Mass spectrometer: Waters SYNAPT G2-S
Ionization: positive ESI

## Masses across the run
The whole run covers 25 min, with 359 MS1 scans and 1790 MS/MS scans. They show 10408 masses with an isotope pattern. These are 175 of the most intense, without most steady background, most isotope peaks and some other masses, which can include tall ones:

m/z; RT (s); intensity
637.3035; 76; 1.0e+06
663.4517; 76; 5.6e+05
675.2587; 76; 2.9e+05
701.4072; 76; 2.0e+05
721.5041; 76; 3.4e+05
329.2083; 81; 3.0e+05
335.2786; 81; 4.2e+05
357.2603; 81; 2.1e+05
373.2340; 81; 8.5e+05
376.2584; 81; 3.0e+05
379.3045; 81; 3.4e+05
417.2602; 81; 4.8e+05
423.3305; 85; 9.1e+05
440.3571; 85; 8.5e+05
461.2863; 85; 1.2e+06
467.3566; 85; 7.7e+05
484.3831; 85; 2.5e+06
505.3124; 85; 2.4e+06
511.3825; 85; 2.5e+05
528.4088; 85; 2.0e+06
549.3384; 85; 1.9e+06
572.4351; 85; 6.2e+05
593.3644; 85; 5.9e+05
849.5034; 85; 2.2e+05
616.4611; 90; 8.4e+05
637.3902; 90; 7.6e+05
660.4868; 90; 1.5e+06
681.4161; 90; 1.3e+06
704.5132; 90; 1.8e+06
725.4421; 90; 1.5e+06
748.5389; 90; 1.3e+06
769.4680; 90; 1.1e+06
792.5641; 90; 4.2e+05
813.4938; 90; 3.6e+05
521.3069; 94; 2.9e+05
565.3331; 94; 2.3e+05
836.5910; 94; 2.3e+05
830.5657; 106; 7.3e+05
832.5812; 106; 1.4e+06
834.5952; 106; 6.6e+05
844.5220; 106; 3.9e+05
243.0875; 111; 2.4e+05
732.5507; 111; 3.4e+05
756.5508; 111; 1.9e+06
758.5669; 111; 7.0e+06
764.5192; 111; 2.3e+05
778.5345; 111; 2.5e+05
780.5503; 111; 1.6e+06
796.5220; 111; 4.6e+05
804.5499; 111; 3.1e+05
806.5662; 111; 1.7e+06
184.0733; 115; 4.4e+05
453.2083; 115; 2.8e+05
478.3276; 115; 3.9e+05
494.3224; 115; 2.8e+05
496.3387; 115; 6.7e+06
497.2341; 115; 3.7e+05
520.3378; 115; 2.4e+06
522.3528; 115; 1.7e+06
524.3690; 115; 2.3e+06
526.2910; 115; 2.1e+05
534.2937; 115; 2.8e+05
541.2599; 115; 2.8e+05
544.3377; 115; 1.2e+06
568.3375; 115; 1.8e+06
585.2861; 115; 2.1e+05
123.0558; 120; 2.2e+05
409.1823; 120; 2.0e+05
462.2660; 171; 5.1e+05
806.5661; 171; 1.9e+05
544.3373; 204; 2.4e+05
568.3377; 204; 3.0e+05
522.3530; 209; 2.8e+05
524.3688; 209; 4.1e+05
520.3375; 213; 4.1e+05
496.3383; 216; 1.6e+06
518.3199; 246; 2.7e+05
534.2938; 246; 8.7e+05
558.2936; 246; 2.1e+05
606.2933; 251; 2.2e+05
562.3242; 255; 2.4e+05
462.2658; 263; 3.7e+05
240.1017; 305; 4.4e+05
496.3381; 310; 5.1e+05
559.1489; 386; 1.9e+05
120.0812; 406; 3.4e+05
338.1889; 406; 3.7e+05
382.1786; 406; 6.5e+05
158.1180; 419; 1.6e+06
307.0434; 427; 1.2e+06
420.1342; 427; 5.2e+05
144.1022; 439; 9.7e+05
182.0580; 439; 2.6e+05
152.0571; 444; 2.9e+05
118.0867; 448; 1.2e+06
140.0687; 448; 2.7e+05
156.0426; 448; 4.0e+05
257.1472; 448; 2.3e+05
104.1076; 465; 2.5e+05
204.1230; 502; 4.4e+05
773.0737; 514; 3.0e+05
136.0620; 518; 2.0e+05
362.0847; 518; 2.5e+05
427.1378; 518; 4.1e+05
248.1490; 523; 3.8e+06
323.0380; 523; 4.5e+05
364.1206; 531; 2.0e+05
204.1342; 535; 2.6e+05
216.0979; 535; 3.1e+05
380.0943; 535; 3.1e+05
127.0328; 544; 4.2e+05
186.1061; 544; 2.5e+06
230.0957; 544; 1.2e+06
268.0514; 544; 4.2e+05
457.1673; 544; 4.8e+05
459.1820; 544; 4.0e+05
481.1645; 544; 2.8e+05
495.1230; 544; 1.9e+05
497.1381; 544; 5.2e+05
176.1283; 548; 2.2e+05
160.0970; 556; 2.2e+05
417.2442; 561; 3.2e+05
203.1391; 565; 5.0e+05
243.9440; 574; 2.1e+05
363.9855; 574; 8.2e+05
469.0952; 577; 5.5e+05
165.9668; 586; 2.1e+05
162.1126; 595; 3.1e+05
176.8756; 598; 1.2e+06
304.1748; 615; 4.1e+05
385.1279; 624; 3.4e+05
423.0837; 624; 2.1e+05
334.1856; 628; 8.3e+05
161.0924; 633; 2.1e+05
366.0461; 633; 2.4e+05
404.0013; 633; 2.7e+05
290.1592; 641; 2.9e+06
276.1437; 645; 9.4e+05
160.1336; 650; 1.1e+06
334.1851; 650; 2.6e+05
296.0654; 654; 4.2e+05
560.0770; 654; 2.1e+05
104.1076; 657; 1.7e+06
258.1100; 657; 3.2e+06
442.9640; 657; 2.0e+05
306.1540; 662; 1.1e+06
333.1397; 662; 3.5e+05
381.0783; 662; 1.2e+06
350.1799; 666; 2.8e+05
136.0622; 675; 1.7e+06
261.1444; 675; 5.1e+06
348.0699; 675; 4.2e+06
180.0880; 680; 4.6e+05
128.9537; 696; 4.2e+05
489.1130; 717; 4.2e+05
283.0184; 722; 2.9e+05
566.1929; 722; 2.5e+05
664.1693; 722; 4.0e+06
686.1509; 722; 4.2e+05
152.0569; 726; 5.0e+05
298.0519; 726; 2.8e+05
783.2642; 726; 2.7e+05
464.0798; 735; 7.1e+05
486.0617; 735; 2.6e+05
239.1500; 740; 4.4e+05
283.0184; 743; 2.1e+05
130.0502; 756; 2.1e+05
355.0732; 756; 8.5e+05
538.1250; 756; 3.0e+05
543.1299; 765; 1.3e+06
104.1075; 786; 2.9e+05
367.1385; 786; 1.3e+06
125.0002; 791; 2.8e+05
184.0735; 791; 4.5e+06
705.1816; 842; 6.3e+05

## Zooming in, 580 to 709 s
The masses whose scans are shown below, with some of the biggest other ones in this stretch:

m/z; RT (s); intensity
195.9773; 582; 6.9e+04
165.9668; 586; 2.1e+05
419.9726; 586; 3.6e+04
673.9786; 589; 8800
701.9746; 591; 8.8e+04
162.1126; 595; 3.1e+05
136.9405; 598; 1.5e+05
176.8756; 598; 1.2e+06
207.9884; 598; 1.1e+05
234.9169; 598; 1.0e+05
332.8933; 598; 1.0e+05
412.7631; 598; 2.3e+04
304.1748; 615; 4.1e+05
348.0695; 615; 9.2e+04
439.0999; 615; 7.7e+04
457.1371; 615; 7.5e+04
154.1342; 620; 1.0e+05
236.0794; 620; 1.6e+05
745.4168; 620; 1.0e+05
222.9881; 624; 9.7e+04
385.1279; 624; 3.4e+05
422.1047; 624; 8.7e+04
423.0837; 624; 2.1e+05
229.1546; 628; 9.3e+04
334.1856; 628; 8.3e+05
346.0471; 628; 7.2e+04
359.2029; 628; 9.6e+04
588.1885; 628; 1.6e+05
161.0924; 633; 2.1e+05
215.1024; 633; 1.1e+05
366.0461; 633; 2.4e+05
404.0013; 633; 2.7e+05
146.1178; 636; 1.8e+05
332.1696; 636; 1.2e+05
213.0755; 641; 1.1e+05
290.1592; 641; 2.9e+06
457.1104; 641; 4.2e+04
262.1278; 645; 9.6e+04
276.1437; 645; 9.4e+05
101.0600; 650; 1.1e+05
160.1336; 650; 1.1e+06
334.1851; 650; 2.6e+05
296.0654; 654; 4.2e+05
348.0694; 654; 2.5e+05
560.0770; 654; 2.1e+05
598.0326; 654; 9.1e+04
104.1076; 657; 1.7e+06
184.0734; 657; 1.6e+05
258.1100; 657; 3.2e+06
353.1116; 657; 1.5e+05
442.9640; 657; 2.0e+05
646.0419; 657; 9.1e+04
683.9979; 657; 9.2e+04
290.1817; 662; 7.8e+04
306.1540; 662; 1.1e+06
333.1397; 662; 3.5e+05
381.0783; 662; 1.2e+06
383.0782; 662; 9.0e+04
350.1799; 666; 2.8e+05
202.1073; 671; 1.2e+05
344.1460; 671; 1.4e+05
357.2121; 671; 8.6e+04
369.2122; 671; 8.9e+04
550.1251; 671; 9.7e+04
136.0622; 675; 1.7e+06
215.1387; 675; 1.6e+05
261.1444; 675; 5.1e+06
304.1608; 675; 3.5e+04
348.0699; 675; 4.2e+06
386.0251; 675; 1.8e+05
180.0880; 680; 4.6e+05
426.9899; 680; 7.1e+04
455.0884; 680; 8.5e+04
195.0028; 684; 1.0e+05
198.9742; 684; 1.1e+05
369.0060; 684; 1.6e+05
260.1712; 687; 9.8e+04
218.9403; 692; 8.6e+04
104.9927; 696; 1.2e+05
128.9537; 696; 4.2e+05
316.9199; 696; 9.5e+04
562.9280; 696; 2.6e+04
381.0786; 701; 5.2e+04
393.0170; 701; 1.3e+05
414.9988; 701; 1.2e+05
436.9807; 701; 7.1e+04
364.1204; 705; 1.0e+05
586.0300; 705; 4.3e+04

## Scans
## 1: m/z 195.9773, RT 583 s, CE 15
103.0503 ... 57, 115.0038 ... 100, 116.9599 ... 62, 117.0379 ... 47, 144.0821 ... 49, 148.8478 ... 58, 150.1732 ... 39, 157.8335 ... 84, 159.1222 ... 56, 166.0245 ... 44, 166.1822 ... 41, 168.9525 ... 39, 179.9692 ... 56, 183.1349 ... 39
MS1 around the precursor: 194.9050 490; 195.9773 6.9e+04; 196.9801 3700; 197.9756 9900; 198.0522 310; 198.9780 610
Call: Formula: undetermined. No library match.

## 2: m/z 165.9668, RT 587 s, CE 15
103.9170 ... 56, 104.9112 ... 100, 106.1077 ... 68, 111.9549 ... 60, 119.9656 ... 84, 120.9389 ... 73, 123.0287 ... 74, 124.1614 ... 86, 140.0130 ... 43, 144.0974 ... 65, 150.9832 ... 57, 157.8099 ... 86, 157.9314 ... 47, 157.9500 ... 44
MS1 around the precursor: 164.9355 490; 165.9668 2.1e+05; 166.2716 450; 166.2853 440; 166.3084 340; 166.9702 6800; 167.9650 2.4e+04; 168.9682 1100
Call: Formula: undetermined. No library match.

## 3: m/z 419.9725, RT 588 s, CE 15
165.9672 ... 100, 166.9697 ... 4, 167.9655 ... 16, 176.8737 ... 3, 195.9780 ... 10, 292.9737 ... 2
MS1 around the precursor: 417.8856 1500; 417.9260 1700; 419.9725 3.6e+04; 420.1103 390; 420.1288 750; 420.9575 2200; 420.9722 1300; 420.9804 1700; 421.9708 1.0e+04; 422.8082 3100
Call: Likely inorganic or metal-containing ion. (p = 0.80)

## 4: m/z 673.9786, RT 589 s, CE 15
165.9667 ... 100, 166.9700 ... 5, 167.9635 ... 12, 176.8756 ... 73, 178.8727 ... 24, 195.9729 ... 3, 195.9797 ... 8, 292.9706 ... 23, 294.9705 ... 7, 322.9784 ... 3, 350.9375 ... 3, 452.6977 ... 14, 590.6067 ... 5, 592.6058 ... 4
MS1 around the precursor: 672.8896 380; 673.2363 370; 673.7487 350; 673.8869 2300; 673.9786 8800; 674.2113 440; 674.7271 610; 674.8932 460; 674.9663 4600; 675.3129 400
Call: Likely inorganic or metal-containing ion. (p = 0.80) The spectrum may be mixed.

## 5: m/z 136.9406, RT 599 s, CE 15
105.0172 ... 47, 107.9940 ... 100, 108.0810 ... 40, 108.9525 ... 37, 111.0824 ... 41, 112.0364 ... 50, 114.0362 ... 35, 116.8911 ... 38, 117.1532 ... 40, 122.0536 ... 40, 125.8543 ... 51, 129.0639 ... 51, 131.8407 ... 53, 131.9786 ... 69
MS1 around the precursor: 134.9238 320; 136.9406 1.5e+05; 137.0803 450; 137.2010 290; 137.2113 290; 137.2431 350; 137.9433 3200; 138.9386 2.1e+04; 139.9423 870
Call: Formula: undetermined. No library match.

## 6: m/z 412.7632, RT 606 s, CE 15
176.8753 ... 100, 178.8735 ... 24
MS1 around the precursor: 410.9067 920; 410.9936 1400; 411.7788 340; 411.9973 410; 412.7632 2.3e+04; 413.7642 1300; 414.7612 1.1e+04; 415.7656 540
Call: Likely inorganic or metal-containing ion. A better scan would help confirm this. (p = 0.78)

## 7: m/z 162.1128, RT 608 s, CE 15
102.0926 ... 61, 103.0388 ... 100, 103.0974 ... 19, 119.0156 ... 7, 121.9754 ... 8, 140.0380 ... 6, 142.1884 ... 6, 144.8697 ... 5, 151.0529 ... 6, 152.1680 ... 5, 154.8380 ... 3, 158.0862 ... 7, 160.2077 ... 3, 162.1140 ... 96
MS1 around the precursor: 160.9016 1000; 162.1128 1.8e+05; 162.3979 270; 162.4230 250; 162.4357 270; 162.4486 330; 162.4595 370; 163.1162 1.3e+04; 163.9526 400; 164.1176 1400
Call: C7H16NO3+; most likely C7H16NO3 as [M]+. No structure assigned. A better scan would help confirm this. (p = 0.74).
Peaks:
  102.0926 C5H12NO+ loss of C2H4O2
  103.0388 C4H7O3+ loss of C3H9N
  162.1140 C7H16NO3+ (precursor)
Ranked candidates for C7H16NO3 [M]+:
  CC(=O)OC(O)C[N+](C)(C)C (in silico) 0.12
  Carnitine, C[N+](C)(C)CC(O)CC(=O)O 0.10
  (2-hydroxy-3-methoxy-3-oxopropyl)-trimethylazanium, COC(=O)C(O)C[N+](C)(C)C 0.06
  not listed 0.72

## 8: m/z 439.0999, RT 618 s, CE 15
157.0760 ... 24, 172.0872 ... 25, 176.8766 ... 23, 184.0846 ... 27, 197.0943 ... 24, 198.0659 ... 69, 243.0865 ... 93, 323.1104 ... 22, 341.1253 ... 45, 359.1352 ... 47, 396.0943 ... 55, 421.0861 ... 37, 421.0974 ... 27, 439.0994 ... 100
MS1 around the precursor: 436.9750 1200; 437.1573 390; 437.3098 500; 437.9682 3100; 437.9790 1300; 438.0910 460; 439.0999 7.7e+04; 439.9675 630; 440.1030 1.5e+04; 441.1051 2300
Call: Mass differences fit HPO3 to 359.1352, H3PO4 to 341.1253. Low-mass fragments fit 172.0872 C10H10N3+, 157.0760 C10H9N2+. Formula: undetermined. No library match.

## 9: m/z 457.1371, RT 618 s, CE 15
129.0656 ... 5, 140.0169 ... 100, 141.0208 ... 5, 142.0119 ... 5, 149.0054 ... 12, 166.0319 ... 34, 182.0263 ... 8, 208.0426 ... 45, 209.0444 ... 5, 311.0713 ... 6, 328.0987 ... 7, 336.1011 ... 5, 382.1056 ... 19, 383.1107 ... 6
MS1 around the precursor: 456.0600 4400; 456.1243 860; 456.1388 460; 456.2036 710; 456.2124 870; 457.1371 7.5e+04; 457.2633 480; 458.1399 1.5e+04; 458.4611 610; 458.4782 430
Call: C18H25N4O8S+; most likely C18H24N4O8S as [M+H]+. No structure assigned. (p = 1.00).
Peaks:
  129.0656 C5H9N2O2+
  140.0169 C6H6NOS+
  149.0054 C8H5OS+
  166.0319 C8H8NOS+
  208.0426 C10H10NO2S+
  311.0713 C13H15N2O5S+ loss of C5H10N2O3
  336.1011 C15H18N3O4S+ loss of C3H7NO4
Ranked candidates for C18H24N4O8S [M+H]+:
  acetaminophen glutathione conjugate, CC(=O)Nc1ccc(O)c(SCC(NC(=O)CCC(N)C(=O)O)C(=O)NCC(=O)O)c1 0.52
  not listed 0.48

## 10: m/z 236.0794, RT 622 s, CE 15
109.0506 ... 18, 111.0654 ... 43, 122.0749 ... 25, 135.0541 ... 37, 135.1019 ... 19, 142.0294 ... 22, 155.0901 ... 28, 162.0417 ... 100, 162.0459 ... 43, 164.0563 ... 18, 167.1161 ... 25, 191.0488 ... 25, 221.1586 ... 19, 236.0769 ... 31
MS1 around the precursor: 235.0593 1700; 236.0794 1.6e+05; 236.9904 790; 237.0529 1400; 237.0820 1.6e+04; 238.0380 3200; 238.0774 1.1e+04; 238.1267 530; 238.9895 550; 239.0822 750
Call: Formula: undetermined. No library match.

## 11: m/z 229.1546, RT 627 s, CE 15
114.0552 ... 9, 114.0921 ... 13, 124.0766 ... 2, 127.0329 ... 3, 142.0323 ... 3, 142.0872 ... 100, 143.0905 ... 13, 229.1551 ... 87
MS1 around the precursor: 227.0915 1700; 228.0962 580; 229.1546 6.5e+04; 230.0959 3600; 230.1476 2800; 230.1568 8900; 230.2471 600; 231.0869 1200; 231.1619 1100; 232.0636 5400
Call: The ion is C11H21N2O3+. (p = 0.99).
Peaks:
  114.0552 C5H8NO2+ loss of C6H13NO
  114.0921 C6H12NO+ loss of C5H9NO2
  142.0872 C7H12NO2+ loss of C4H9NO
  229.1551 C11H21N2O3+ (precursor)
Ranked candidates:
  Tmap, CC(C(=O)N1CCCC1C(=O)[O-])[N+](C)(C)C as [M]+ 0.42
  C[N+](C)(C)CCC(=O)N1CCCC1C(=O)O as [M]+ (in silico) 0.03
  not listed 0.55

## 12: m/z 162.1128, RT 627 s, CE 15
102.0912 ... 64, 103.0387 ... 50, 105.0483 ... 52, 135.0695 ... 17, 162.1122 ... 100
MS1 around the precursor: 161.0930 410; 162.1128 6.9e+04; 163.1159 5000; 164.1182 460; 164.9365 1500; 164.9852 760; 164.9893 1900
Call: The ion is C7H16NO3+. A better scan would help confirm this. (p = 0.98).
Peaks:
  102.0912 C5H12NO+ loss of C2H4O2
  103.0387 C4H7O3+ loss of C3H9N
  162.1122 C7H16NO3+ (precursor)

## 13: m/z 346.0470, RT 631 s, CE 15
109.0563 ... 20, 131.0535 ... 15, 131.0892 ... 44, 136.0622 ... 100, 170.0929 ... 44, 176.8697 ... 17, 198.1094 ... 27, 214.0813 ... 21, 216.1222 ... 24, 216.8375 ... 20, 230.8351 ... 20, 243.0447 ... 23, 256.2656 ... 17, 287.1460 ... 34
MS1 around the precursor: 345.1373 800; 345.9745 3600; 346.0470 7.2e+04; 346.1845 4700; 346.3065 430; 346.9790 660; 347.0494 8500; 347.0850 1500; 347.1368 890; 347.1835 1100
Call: Low-mass fragments fit 136.0622 C5H6N5+. Formula: undetermined. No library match.

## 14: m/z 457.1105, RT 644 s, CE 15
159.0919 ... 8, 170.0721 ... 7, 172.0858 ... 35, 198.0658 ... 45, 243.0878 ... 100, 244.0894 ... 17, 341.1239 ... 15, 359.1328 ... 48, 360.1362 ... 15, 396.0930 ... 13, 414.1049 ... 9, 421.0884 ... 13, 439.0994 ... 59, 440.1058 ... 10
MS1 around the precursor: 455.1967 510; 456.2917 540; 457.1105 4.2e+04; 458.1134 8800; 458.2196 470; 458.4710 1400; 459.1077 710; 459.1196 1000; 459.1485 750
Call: C17H22N4O9P+; most likely C17H21N4O9P as [M+H]+. No structure assigned.

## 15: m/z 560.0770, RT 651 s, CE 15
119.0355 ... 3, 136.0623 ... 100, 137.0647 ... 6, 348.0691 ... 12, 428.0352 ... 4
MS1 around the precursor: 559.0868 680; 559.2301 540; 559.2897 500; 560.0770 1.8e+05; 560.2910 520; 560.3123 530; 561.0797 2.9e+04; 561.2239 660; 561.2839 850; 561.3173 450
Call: [M+H]+ of C15H23N5O14P2: Adenosine 5'-diphosphoribose, Nc1ncnc2c1ncn2C1OC(COP(=O)(O)OP(=O)(O)OCC(O)C(O)C(O)C=O)C(O)C1O, or an isomer much like it. (p = 0.99).
Peaks:
  136.0623 C5H6N5+
Ranked candidates for C15H23N5O14P2 [M+H]+:
  Adenosine 5'-diphosphoribose, Nc1ncnc2c1ncn2C1OC(COP(=O)(O)OP(=O)(O)OCC2OC(O)C(O)C2O)C(O)C1O 0.13
  not listed 0.87

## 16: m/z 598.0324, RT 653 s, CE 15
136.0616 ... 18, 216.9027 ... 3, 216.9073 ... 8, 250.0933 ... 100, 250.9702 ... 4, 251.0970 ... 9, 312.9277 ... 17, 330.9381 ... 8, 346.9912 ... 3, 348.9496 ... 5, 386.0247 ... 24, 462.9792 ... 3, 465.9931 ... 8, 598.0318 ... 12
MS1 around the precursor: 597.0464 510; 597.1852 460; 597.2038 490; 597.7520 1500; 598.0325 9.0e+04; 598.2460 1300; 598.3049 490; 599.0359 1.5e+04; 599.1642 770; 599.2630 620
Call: Comes out with scan 15, and together they fit one molecule, C15H23N5O14P2, as [M+H]+ there and [M+K]+ here. The ion is then C15H23KN5O14P2+.
Peaks:
  465.9931 C10H15KN5O10P2+ loss of C5H8O4
  598.0318 C15H23KN5O14P2+ (precursor)
Ranked candidates for C15H23N5O14P2 [M+K]+:
  Adenosine 5'-diphosphoribose, Nc1ncnc2c1ncn2C1OC(COP(=O)(O)OP(=O)(O)OCC2OC(O)C(O)C2O)C(O)C1O 0.10
  not listed 0.90

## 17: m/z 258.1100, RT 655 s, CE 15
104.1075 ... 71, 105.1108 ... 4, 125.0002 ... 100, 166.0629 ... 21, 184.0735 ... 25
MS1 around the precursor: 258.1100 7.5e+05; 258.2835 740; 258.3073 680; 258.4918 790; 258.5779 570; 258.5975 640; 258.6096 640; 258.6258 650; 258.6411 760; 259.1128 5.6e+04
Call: The ion is C8H21NO6P+. (p = 1.00). Likely class: Glycerophospholipids.
Peaks:
  104.1075 C5H14NO+ loss of C3H7O5P
  125.0002 C2H6O4P+ loss of C6H15NO2
  166.0629 C5H13NO3P+ loss of C3H8O3
  184.0735 C5H15NO4P+ loss of C3H6O2

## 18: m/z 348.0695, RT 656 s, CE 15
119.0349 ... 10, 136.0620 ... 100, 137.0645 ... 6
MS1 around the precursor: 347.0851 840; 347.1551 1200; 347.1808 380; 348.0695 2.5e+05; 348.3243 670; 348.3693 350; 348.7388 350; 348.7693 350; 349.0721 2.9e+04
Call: Likely adenosine 5'-monophosphate, Nc1ncnc2c1ncn2C1OC(COP(=O)(O)O)C(O)C1O or a close isomer (C10H14N5O7P, [M+H]+). (p = 0.84).
Peaks:
  136.0620 C5H6N5+
Ranked candidates for C10H14N5O7P [M+H]+:
  adenosine 5'-monophosphate, Nc1ncnc2c1ncn2C1OC(COP(=O)(O)O)C(O)C1O 0.30
  3'-AMP, Nc1ncnc2c1ncn2C1OC(CO)C(OP(=O)(O)O)C1O 0.05
  2'-Adenylic acid, Nc1ncnc2c1ncn2C1OC(CO)C(O)C1OP(=O)(O)O 0.04
  not listed 0.61

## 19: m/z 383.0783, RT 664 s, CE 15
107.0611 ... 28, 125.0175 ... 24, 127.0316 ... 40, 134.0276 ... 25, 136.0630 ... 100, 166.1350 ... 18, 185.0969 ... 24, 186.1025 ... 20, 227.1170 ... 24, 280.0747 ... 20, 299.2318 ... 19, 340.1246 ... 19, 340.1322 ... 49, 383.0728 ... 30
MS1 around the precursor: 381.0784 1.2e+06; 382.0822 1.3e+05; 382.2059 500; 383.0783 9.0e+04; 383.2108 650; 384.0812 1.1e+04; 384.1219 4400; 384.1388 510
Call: Low-mass fragments fit 107.0611 C6H7N2+. Formula: undetermined. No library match.

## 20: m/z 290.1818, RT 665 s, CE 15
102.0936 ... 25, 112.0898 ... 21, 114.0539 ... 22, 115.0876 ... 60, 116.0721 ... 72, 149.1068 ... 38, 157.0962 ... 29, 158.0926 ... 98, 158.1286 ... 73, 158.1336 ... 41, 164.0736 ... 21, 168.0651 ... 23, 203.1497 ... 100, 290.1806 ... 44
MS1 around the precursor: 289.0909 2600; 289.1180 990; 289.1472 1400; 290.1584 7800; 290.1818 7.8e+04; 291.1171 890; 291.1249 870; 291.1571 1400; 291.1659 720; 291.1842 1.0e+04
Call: Low-mass fragments fit 158.1286 C7H16N3O+, 158.0926 C6H12N3O2+. Formula: undetermined. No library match.

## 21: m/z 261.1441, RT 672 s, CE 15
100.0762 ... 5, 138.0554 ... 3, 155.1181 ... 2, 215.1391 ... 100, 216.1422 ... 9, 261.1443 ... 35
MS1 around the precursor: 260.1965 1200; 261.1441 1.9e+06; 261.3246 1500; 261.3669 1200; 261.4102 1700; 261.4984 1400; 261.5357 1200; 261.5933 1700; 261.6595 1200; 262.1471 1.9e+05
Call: C11H21N2O5+; most likely C11H20N2O5 as [M+H]+. No structure assigned. (p = 0.76).
Peaks:
  100.0762 C5H10NO+ loss of C6H11NO4
  215.1391 C10H19N2O3+ loss of CH2O2
  261.1443 C11H21N2O5+ (precursor)

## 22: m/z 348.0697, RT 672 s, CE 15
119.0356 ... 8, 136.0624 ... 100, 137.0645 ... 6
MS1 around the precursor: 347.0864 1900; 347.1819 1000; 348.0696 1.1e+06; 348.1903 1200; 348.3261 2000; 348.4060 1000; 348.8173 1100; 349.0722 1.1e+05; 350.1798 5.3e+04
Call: Likely adenosine 5'-monophosphate, Nc1ncnc2c1ncn2C1OC(COP(=O)(O)O)C(O)C1O or a close isomer (C10H14N5O7P, [M+H]+). (p = 0.84).
Peaks:
  119.0356 C5H3N4+
  136.0624 C5H6N5+
Ranked candidates for C10H14N5O7P [M+H]+:
  adenosine 5'-monophosphate, Nc1ncnc2c1ncn2C1OC(COP(=O)(O)O)C(O)C1O 0.30
  3'-AMP, Nc1ncnc2c1ncn2C1OC(CO)C(OP(=O)(O)O)C1O 0.05
  2'-Adenylic acid, Nc1ncnc2c1ncn2C1OC(CO)C(O)C1OP(=O)(O)O 0.04
  not listed 0.61

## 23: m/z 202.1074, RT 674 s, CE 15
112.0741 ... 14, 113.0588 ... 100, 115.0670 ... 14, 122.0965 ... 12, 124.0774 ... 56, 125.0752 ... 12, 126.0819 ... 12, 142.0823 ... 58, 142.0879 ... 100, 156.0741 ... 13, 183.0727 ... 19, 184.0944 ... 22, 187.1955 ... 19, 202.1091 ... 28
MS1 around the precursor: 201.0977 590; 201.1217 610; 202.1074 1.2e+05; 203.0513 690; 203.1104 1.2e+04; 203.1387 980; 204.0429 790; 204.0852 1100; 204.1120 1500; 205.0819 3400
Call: The ion is C9H16NO4+. A better scan would help confirm this. Much of the strong signal is not assigned to this ion.

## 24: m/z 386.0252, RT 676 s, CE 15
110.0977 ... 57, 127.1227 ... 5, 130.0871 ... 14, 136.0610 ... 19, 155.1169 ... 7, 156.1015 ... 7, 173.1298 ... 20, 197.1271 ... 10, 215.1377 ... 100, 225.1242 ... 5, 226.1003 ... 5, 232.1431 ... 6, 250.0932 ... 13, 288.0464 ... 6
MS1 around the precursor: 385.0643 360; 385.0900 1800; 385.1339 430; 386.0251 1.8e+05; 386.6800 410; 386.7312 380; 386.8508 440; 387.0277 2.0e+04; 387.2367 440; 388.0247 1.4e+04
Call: Elutes with scan 22, and together they fit one molecule, C10H14N5O7P, as [M+H]+ there and [M+K]+ here. That would make the ion C10H14KN5O7P+.

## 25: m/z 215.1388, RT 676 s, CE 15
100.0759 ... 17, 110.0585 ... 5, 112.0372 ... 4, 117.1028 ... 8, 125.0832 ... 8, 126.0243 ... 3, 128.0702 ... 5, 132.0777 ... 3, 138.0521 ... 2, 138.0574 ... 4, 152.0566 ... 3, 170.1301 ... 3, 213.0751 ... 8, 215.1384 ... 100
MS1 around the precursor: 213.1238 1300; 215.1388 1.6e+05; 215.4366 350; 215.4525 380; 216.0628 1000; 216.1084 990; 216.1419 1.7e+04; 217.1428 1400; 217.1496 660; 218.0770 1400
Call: Comes out with scan 21, whose fragments include this mass, so it may be a piece broken off in the ion source. From this scan alone: Best ion formula, uncertain: C10H19N2O3+.

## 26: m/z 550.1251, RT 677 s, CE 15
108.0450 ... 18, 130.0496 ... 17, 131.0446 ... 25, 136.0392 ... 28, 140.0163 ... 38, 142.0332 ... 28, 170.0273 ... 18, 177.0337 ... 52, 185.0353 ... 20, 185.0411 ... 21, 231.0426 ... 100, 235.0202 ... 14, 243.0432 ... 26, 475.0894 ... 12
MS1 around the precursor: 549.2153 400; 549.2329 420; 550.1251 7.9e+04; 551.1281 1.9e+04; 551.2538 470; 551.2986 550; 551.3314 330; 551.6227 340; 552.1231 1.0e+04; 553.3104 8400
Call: C19H28N5O10S2+; most likely C19H27N5O10S2 as [M+H]+. No structure assigned. A better scan would help confirm this. (p = 0.75).
Peaks:
  108.0450 C6H6NO+
  130.0496 C5H8NO3+
  131.0446 C4H7N2O3+
  136.0392 C7H6NO2+
  140.0163 C6H6NOS+
  142.0332 C6H8NOS+
  170.0273 C7H8NO2S+

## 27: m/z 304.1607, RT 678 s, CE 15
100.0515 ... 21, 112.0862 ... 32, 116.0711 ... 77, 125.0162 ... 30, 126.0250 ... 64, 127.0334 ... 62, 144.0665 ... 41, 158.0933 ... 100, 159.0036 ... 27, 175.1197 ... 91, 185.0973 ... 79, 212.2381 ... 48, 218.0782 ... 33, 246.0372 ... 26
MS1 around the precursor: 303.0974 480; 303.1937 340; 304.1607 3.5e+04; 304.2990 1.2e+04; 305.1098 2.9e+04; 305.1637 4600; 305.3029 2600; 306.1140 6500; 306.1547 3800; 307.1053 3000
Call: Best ion formula, uncertain: C11H22N5O5+. (p = 0.56).
Peaks:
  100.0515 C3H6N3O+
  112.0862 C5H10N3+ loss of C6H12N2O5
  116.0711 C5H10NO2+ loss of C6H12N4O3
  144.0665 C6H10NO3+ loss of C5H12N4O2
  158.0933 C6H12N3O2+ loss of C5H10N2O3
  159.0036 C4H3N2O5+ loss of C7H19N3
  175.1197 C6H15N4O2+ loss of C5H7NO3
  218.0782 C7H12N3O5+ loss of C4H10N2
Ranked candidates for C11H21N5O5 [M+H]+:
  gamma-Glutamylarginine, N=C(N)NCCCC(NC(=O)CCC(N)C(=O)O)C(=O)O 0.17
  not listed 0.83

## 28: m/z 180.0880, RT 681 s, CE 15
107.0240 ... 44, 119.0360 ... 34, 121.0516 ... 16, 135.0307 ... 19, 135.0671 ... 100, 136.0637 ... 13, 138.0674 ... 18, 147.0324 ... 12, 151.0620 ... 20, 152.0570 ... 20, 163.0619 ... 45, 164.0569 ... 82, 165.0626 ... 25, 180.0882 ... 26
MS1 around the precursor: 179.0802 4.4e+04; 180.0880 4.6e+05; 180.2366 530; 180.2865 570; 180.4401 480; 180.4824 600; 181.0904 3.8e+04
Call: C7H10N5O+; most likely C7H9N5O as [M+H]+. No structure assigned. (p = 0.86).
Peaks:
  107.0240 C5H3N2O+ loss of C2H7N3
  119.0360 C5H3N4+ loss of C2H7NO
  121.0516 C5H5N4+ loss of C2H5NO
  135.0307 C5H3N4O+ loss of C2H7N
  135.0671 C6H7N4+ loss of CH3NO
  138.0674 C6H8N3O+ loss of CH2N2
  151.0620 C6H7N4O+ loss of CH3N
  152.0570 C5H6N5O+ loss of C2H4
  163.0619 C7H7N4O+ loss of NH3
  164.0569 C6H6N5O+ loss of CH4
  180.0882 C7H10N5O+ (precursor)

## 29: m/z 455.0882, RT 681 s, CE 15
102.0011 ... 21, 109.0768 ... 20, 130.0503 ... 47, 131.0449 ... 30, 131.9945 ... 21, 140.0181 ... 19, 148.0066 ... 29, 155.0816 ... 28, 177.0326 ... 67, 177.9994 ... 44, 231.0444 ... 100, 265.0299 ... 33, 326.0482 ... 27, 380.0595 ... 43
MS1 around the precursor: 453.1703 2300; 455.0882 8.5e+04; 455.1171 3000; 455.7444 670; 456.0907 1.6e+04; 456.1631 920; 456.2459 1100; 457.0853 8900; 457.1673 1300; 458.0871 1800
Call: Mass differences fit C2H5NO2 to 380.0595, C5H7NO3 to 326.0482. Low-mass fragments fit 130.0503 C5H8NO3+, 109.0768 C6H9N2+. Formula: undetermined. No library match.

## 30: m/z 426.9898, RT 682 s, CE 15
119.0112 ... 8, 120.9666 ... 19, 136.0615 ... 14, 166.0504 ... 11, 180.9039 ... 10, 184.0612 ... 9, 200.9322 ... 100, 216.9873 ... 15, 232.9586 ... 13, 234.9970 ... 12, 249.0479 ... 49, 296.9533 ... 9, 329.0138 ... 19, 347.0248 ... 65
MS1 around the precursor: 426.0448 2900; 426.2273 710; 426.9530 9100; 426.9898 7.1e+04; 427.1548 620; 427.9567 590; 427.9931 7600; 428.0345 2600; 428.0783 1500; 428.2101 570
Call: C9H14N2O12P2, [M+Na]+: Uridine 5'-diphosphate or an isomer (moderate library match). O=c1nc(O)ccn1C1OC(COP(=O)(O)OP(=O)(O)O)C(O)C1O.
Peaks:
  119.0112 C5H4NaO2+
  166.0504 C8H8NO3+
  184.0612 C8H10NO4+
  216.9873 C5H7NaO6P+
  329.0138 C9H11N2NaO8P+ loss of H3PO4
  347.0248 C9H13N2NaO9P+ loss of HPO3

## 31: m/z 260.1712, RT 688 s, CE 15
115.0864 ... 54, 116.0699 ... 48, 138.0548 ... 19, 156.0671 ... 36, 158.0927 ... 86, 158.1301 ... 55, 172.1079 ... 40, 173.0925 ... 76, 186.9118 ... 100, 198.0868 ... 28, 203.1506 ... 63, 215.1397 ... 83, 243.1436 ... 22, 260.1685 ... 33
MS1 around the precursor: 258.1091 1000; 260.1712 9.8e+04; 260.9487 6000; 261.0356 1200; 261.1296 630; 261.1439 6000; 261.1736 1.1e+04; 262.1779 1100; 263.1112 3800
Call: Low-mass fragments fit 173.0925 C7H13N2O3+, 172.1079 C7H14N3O2+, 158.0927 C6H12N3O2+, 115.0864 C5H11N2O+. Formula: undetermined. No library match.

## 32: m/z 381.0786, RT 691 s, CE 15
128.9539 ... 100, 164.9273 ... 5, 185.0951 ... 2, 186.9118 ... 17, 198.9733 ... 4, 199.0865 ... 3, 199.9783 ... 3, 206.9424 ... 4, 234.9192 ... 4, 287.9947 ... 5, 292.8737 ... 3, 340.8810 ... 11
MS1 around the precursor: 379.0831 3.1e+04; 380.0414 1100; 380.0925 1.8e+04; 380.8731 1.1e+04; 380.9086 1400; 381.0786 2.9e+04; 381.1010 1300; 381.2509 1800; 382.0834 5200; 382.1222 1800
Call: Likely inorganic or metal-containing ion. (p = 0.80)

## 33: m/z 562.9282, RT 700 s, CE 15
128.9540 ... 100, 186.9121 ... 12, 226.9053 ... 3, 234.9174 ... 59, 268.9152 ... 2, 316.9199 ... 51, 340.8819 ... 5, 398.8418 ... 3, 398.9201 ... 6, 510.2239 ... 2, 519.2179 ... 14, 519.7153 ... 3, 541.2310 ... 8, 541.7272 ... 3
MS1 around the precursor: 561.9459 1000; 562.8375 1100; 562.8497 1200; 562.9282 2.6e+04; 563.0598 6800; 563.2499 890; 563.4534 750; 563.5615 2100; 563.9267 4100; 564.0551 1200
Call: Likely inorganic or metal-containing ion. (p = 0.80)

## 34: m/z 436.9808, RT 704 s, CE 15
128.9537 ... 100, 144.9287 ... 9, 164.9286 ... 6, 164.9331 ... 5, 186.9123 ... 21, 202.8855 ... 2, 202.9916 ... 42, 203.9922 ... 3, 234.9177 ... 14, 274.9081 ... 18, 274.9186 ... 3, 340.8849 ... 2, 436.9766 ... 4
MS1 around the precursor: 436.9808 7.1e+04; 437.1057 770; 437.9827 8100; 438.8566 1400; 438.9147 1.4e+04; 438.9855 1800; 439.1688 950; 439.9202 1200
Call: Likely inorganic or metal-containing ion. (p = 0.80)

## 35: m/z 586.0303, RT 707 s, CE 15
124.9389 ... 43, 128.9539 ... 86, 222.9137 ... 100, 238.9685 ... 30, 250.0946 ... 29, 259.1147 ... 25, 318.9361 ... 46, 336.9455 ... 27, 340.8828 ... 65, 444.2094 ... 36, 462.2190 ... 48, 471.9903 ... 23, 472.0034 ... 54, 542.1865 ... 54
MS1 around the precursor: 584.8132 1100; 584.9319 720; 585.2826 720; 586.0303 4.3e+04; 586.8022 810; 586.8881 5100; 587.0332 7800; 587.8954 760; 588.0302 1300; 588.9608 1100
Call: Likely inorganic or metal-containing ion. (p = 0.80)

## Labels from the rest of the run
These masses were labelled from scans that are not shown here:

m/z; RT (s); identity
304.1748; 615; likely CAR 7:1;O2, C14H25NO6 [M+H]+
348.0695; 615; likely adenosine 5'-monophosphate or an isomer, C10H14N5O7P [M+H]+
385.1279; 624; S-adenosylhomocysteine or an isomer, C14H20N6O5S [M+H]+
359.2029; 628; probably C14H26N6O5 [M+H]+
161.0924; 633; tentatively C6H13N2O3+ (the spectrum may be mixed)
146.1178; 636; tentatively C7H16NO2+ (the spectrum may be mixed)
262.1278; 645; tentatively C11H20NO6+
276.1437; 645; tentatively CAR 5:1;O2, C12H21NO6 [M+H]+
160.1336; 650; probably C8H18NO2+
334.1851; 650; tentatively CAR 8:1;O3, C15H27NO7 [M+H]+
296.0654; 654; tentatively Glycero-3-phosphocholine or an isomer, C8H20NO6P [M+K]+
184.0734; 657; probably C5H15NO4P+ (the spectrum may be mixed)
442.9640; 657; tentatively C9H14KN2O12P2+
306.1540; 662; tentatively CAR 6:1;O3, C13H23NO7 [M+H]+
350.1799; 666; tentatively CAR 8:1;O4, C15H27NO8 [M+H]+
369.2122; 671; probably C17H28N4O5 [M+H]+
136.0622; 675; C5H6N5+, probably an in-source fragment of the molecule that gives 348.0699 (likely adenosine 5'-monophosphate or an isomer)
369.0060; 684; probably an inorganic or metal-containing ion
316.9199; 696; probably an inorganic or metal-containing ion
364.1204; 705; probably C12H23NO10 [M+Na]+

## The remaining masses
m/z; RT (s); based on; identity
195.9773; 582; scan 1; no label
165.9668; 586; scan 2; no label
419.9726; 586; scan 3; probably an inorganic or metal-containing ion
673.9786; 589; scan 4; probably an inorganic or metal-containing ion
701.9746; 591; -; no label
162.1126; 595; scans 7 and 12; probably C7H16NO3 [M]+
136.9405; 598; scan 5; no label
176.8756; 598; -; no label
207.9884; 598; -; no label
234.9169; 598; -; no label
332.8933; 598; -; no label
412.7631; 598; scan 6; probably an inorganic or metal-containing ion
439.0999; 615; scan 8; no label
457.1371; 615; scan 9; probably C18H24N4O8S [M+H]+
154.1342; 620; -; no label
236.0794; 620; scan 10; no label
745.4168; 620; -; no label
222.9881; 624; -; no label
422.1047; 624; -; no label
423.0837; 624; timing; probably [M+K]+ of the molecule that gives 385.1279 (S-adenosylhomocysteine or an isomer)
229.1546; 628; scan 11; C11H21N2O3+
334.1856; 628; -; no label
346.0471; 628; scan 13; no label
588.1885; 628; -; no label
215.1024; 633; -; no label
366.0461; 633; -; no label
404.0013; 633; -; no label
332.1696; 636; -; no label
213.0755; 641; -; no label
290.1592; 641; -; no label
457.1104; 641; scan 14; probably C17H21N4O9P [M+H]+
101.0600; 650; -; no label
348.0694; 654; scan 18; likely adenosine 5'-monophosphate or an isomer, C10H14N5O7P [M+H]+
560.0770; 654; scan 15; Adenosine 5'-diphosphoribose or an isomer, C15H23N5O14P2 [M+H]+
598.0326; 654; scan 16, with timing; probably [M+K]+ of the molecule that gives 560.0770 (Adenosine 5'-diphosphoribose or an isomer)
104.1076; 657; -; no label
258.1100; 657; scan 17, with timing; probably [M+H]+ of the molecule that gives 296.0654 (tentatively Glycero-3-phosphocholine or an isomer)
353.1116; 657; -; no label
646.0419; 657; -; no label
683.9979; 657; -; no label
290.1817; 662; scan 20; no label
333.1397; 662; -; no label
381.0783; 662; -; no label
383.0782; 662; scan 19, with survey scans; probably an isotope peak of 381.0783
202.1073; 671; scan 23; probably C9H16NO4+ (the spectrum may be mixed)
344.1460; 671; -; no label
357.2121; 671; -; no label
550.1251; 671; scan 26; probably C19H27N5O10S2 [M+H]+
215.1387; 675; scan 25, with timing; C10H19N2O3+, probably an in-source fragment of the molecule that gives 261.1444 (C11H20N2O5)
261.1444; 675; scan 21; probably C11H20N2O5 [M+H]+
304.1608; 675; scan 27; tentatively C11H22N5O5+
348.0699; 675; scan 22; likely adenosine 5'-monophosphate or an isomer, C10H14N5O7P [M+H]+
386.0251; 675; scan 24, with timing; probably [M+K]+ of the molecule that gives 348.0699 (likely adenosine 5'-monophosphate or an isomer)
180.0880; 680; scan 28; probably C7H9N5O [M+H]+
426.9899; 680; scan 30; tentatively Uridine 5'-diphosphate or an isomer, C9H14N2O12P2 [M+Na]+
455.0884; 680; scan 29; no label
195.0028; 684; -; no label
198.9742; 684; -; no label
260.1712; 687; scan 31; no label
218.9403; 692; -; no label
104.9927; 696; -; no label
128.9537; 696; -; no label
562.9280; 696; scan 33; probably an inorganic or metal-containing ion
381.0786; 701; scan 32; probably an inorganic or metal-containing ion
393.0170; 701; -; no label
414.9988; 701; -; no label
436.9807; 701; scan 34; probably an inorganic or metal-containing ion
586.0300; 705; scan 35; probably an inorganic or metal-containing ion

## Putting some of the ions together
- At 624 s, 2 masses probably come from one molecule, S-adenosylhomocysteine or an isomer (C14H20N6O5S): 385.1279 [M+H]+ and 423.0837 [M+K]+.
- At 654 s, 2 masses probably come from one molecule, Adenosine 5'-diphosphoribose or an isomer (C15H23N5O14P2): 560.0770 [M+H]+ and 598.0326 [M+K]+.
- At 654 s, 2 masses probably come from one molecule, tentatively Glycero-3-phosphocholine or an isomer (C8H20NO6P): 296.0654 [M+K]+ and 258.1100 [M+H]+.
- At 675 s, 3 masses probably come from one molecule, likely adenosine 5'-monophosphate or an isomer (C10H14N5O7P): 348.0699 [M+H]+, 386.0251 [M+K]+ and 136.0622 fragment.
- At 675 s, 2 masses probably come from one molecule, C11H20N2O5: 261.1444 [M+H]+ and 215.1387 fragment.